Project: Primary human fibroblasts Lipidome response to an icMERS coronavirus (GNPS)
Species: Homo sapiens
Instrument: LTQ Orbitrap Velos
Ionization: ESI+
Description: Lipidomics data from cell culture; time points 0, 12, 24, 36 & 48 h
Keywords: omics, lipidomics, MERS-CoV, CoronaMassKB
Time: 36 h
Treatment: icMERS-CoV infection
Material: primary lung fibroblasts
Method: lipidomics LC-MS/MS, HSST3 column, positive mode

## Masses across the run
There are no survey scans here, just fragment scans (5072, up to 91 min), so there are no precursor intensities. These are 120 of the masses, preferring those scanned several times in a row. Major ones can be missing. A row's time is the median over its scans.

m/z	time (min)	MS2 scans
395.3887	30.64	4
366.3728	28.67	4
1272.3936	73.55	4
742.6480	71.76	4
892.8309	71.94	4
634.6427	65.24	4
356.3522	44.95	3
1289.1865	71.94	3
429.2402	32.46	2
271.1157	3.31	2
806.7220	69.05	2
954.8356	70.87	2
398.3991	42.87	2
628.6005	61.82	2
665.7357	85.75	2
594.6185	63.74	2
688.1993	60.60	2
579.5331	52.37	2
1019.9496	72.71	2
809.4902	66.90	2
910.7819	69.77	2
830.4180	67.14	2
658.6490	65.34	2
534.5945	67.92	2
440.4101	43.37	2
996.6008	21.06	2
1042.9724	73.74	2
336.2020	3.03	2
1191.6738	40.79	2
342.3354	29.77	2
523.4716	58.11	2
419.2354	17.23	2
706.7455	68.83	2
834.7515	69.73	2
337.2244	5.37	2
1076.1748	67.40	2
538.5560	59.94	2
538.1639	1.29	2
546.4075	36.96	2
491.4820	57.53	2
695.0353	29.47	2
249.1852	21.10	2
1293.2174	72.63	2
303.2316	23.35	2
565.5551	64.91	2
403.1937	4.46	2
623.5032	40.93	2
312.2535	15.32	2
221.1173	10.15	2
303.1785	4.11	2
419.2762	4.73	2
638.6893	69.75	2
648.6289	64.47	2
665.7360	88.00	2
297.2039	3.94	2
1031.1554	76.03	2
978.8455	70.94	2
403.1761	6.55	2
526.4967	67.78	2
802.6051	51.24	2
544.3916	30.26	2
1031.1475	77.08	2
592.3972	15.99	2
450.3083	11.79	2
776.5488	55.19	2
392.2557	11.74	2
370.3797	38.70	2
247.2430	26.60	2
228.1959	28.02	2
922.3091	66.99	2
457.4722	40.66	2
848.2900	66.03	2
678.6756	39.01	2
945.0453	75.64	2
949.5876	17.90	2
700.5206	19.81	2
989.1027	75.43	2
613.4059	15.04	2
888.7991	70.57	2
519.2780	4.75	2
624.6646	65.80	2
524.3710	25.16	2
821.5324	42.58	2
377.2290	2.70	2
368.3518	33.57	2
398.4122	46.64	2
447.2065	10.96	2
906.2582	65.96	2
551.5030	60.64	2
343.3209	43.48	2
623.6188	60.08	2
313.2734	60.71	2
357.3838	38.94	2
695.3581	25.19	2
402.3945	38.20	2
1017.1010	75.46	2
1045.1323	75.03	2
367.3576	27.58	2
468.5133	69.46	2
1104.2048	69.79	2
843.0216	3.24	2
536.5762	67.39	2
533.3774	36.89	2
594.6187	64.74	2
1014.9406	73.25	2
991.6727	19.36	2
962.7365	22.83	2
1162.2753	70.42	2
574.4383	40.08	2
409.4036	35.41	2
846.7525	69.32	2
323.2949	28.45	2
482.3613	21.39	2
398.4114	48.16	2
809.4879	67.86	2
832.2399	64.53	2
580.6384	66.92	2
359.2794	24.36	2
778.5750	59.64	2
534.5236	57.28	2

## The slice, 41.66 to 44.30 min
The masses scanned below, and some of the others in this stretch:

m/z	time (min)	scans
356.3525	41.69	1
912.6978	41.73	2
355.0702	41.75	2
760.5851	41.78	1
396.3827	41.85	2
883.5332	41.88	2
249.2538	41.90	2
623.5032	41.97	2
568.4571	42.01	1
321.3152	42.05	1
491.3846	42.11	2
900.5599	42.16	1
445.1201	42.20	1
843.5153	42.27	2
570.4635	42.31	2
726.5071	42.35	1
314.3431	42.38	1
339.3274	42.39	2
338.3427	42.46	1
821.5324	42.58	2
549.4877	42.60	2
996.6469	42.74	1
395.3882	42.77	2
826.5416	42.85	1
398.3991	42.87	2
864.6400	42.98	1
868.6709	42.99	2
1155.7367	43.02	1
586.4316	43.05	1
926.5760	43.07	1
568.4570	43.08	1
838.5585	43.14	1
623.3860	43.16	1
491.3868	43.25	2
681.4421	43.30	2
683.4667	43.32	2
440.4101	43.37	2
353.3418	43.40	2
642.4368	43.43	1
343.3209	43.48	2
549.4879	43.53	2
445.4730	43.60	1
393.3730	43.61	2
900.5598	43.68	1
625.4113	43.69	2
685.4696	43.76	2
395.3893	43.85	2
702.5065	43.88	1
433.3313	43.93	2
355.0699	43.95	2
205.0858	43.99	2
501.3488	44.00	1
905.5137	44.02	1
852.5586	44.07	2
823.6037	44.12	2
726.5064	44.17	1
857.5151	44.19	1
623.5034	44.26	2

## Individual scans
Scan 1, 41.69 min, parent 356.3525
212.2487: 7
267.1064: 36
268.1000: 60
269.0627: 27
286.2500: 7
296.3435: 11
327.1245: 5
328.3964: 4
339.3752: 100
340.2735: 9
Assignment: Best ion formula, uncertain: C22H46NO2+.

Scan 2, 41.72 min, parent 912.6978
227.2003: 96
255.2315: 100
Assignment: C48H98NO14+; most likely C48H94O14 as [M+NH4]+. No structure assigned. Class: Glycerolipids.
Structure candidates for C48H94O14 [M+NH4]+, most likely first:
0.23 CCCCCCCCCCCCCC(=O)OCCOCCOCCOCCOCCOCCOCCOCCOCCOCCOCCOC(=O)CCCCCCCCCCC (in silico)
0.77 none of these
Peaks:
m/z 227.2003 C14H27O2+
m/z 255.2315 C16H31O2+

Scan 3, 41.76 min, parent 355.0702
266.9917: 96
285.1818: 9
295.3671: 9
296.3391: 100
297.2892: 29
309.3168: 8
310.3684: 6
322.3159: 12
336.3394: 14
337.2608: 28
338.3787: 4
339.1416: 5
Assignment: Likely siloxane background ion. A better scan would help confirm this.

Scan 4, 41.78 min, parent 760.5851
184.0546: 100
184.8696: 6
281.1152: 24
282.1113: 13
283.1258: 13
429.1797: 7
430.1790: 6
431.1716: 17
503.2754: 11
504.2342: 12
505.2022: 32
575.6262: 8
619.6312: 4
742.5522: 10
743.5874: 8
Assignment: Best ion formula, uncertain: C42H83NO8P+. A better scan would help confirm this. Some main peaks are unassigned, so the spectrum may be mixed.

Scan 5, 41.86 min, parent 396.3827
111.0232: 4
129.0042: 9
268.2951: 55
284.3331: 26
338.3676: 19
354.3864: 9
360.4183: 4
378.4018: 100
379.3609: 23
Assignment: Best ion formula, uncertain: C25H50NO2+. Some main peaks are unassigned, so the spectrum may be mixed.

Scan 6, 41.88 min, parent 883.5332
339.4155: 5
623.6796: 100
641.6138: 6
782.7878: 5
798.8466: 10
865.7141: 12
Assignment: Ion formula C47H80O13P+; adduct and structure open. A better scan would help confirm this. Some main peaks are unassigned, so the spectrum may be mixed.

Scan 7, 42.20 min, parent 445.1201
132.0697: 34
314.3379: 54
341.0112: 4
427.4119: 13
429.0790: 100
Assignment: Likely siloxane background ion. A better scan would help confirm this.

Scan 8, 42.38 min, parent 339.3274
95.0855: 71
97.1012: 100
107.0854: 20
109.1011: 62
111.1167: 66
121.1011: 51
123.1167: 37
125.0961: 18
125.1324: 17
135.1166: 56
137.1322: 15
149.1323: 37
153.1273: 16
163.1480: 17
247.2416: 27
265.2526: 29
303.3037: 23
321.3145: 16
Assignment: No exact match. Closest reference: FA 18:1 ethyl ester ([M+H]+ 311.2945), shifted by +28.0313 (+C2H4). Ion C22H43O2+, neutral C22H42O2. Likely change: C2H4 more (chain two carbons longer, or two methyls). Treat the relationship as a lead only.
Peaks:
m/z 95.0855 C7H11+
m/z 97.1012 C7H13+
m/z 107.0854 C8H11+
m/z 109.1011 C8H13+
m/z 111.1167 C8H15+
m/z 121.1011 C9H13+
m/z 123.1167 C9H15+
m/z 125.0961 C8H13O+
m/z 125.1324 C9H17+
m/z 135.1166 C10H15+
m/z 137.1322 C10H17+
m/z 149.1323 C11H17+
m/z 153.1273 C10H17O+
m/z 163.1480 C12H19+
m/z 265.2526 C18H33O+ (C4H10O lost)

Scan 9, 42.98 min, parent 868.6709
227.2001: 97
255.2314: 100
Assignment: C46H94NO13+; most likely C46H90O13 as [M+NH4]+. No structure assigned. Class: Glycerolipids.
Structure candidates for C46H90O13 [M+NH4]+, most likely first:
0.22 CCCCCCCCCCCCCC(=O)OCCOCCOCCOCCOCCOCCOCCOCCOCCOCCOC(=O)CCCCCCCCCCC (in silico)
0.78 none of these
Peaks:
m/z 227.2001 C14H27O2+
m/z 255.2314 C16H31O2+

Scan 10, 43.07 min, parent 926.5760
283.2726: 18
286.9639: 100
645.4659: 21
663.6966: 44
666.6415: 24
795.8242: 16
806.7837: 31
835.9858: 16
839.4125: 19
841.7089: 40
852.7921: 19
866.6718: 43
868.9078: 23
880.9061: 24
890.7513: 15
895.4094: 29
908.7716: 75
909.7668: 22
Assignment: Best ion formula, uncertain: C49H85NO13P+. Some main peaks are unassigned, so the spectrum may be mixed.

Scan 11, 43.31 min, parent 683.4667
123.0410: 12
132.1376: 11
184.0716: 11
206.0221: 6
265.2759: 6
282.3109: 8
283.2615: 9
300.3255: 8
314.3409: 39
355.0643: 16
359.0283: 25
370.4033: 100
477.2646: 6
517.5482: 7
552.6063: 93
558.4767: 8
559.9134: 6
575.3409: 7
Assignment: By mass alone: 132.1376 C7H18NO+. No formula scored well. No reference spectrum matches.

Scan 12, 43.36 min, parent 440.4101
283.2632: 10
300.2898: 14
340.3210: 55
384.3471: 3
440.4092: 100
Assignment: C27H54NO3+; most likely C27H53NO3 as [M+H]+. No structure assigned.
Structure candidates for C27H53NO3 [M+H]+, most likely first:
0.20 CCCCCCCCCCCCCCCC(=O)OCCN1C(C)(C)CC(O)CC1(C)C (in silico)
0.80 none of these
Peaks:
m/z 283.2632 C18H35O2+
m/z 300.2898 C18H38NO2+
m/z 340.3210 C21H42NO2+
m/z 384.3471 C23H46NO3+ (C4H8 lost)
m/z 440.4092 C27H54NO3+ precursor

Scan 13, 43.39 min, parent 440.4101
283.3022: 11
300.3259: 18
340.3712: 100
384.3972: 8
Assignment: C27H54NO3+; most likely C27H53NO3 as [M+H]+. No structure assigned. A better scan would help confirm this.
Structure candidates for C27H53NO3 [M+H]+, most likely first:
0.18 CCCCCCCCCCCCCCCC(=O)OCCN1C(C)(C)CC(O)CC1(C)C (in silico)
0.82 none of these
Peaks:
m/z 300.3259 C19H42NO+

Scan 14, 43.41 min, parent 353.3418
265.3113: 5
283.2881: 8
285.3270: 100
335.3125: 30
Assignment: Ion formula C23H45O2+; adduct and structure open. A better scan would help confirm this. Some main peaks are unassigned, so the spectrum may be mixed.

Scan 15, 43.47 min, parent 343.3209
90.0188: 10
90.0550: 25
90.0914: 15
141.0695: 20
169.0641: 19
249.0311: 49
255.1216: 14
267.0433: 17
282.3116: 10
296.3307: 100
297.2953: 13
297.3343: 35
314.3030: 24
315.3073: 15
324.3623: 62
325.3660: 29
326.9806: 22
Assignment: Ion formula C21H43O3+; adduct and structure open. A better scan would help confirm this.

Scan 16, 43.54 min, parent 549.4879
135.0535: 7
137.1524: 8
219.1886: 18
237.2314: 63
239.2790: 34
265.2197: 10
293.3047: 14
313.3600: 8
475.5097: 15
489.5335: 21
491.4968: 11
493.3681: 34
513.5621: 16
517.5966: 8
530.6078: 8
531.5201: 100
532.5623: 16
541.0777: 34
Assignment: Ion formula C35H65O4+; adduct and structure open. A better scan would help confirm this.

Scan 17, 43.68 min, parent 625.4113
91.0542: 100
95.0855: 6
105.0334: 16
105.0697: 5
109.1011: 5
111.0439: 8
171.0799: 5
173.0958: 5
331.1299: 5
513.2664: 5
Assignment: By mass alone: 105.0697 C8H9+, 95.0855 C7H11+, 91.0542 C7H7+. Candidate ion formulas, none certain: C38H57O7+, score 0.14. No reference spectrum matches.

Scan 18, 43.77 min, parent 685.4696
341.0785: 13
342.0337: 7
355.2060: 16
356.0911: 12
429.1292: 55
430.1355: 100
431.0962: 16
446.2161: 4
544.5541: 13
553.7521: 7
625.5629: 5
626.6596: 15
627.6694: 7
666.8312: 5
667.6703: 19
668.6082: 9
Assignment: Likely siloxane background ion. A better scan would help confirm this.

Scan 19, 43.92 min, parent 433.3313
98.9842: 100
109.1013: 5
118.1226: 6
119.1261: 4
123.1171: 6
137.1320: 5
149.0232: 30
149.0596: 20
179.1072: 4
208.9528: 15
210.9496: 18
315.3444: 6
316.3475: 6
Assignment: Best ion formula, uncertain: C27H45O4+. A better scan would help confirm this. Some main peaks are unassigned, so the spectrum may be mixed.

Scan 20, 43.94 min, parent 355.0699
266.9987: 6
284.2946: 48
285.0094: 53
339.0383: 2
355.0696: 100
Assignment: Likely siloxane background ion. A better scan would help confirm this.

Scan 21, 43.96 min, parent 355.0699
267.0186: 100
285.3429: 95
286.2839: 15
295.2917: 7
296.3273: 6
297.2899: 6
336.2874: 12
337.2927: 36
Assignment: Likely siloxane background ion. A better scan would help confirm this.

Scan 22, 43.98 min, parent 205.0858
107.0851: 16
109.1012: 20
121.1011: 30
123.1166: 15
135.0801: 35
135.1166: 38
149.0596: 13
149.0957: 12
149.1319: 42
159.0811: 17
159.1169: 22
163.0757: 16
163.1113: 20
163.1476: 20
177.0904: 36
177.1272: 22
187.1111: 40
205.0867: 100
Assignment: Ion formula C12H13O3+; adduct and structure open.

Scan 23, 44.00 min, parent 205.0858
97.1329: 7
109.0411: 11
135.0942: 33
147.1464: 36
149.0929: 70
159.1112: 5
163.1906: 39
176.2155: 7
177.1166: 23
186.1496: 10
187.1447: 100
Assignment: Ion formula C12H13O3+; adduct and structure open. A better scan would help confirm this. Some main peaks are unassigned, so the spectrum may be mixed.

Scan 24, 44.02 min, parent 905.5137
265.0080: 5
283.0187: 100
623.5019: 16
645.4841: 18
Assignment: Lipid PI 38:6 (C47H79O13P, [M+Na]+); chains and positions are not fixed.
Peaks:
m/z 265.0080 C6H11NaO8P+
m/z 283.0187 C6H13NaO9P+

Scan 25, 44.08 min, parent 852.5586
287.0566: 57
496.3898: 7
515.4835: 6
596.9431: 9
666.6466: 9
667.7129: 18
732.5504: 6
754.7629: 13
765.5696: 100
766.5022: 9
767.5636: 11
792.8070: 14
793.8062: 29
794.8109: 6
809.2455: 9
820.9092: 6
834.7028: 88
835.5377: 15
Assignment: Best ion formula, uncertain: C43H83NO13P+. This ion alone may not settle the call.

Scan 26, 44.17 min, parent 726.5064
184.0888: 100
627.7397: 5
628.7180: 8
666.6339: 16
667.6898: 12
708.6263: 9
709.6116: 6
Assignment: Best ion formula, uncertain: C40H73NO8P+.

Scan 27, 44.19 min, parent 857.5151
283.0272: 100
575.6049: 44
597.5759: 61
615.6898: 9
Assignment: Best ion formula, uncertain: C43H79NaO13P+. A better scan would help confirm this.

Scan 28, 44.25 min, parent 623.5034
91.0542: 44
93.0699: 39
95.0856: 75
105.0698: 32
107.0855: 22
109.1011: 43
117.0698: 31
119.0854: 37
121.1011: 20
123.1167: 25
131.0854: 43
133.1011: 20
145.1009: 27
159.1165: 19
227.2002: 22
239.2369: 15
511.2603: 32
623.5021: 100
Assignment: C41H67O4+; most likely C41H68O5 as [M+H-H2O]+. No structure assigned. Class: Glycerolipids.
Peaks:
m/z 91.0542 C7H7+
m/z 93.0699 C7H9+
m/z 95.0856 C7H11+
m/z 105.0698 C8H9+
m/z 107.0855 C8H11+
m/z 109.1011 C8H13+
m/z 117.0698 C9H9+
m/z 119.0854 C9H11+
m/z 121.1011 C9H13+
m/z 123.1167 C9H15+
m/z 131.0854 C10H11+
m/z 133.1011 C10H13+
m/z 145.1009 C11H13+
m/z 159.1165 C12H15+
m/z 227.2002 C14H27O2+
m/z 239.2369 C16H31O+
m/z 623.5021 C41H67O4+ precursor

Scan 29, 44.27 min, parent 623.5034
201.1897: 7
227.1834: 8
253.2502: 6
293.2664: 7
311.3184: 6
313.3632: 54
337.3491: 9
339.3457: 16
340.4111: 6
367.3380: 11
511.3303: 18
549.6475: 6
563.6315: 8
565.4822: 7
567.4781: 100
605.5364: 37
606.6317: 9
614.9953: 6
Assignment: Ion formula C41H67O4+; adduct and structure open. A better scan would help confirm this.

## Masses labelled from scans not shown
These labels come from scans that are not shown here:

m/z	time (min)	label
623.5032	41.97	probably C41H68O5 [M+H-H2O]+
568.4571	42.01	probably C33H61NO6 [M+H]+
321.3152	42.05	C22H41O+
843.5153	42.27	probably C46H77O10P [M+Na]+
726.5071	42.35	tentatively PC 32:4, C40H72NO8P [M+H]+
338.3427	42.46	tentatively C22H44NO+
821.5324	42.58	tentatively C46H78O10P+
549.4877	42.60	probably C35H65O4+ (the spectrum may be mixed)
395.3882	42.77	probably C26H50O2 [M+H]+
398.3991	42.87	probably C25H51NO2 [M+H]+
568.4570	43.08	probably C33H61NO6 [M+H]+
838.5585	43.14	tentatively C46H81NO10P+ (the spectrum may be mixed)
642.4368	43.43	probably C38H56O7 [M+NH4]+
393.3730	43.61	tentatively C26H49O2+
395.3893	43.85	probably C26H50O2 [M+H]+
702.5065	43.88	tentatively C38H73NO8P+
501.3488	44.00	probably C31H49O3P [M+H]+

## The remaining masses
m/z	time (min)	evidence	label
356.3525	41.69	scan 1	tentatively C22H46NO2+
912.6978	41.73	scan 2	probably C48H94O14 [M+NH4]+
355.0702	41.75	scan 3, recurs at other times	probably a siloxane background ion (perhaps background, or a peak's tail)
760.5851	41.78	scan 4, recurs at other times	tentatively C42H83NO8P+ (the spectrum may be mixed) (perhaps background, or a peak's tail)
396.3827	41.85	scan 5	tentatively C25H50NO2+ (the spectrum may be mixed)
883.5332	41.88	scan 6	probably C47H80O13P+ (the spectrum may be mixed)
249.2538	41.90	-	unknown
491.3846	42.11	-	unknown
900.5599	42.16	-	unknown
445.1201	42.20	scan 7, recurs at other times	probably a siloxane background ion (perhaps background, or a peak's tail)
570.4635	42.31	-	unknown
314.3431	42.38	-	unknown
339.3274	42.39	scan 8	probably C22H42O2 [M+H]+
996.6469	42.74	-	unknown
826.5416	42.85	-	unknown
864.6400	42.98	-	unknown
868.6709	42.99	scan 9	probably C46H90O13 [M+NH4]+
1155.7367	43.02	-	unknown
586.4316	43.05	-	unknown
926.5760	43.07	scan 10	tentatively C49H85NO13P+ (the spectrum may be mixed)
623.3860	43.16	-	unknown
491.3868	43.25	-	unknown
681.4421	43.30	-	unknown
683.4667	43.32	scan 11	unknown
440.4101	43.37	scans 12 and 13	probably C27H53NO3 [M+H]+
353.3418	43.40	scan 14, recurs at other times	probably C23H45O2+ (the spectrum may be mixed) (perhaps background, or a peak's tail)
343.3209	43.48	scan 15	probably C21H43O3+
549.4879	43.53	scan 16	probably C35H65O4+
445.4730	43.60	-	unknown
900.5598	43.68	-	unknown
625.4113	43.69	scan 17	unknown
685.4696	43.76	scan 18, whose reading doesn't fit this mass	unknown
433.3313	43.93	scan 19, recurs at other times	tentatively C27H45O4+ (the spectrum may be mixed) (perhaps background, or a peak's tail)
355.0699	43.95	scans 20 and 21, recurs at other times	probably a siloxane background ion (perhaps background, or a peak's tail)
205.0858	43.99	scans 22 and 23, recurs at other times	probably C12H13O3+ (perhaps background, or a peak's tail)
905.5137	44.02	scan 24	PI 38:6, C47H79O13P [M+Na]+
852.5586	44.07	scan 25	tentatively C43H83NO13P+
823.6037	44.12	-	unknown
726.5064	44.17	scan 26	tentatively C40H73NO8P+
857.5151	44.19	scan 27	tentatively C43H79NaO13P+
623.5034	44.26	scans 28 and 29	probably C41H68O5 [M+H-H2O]+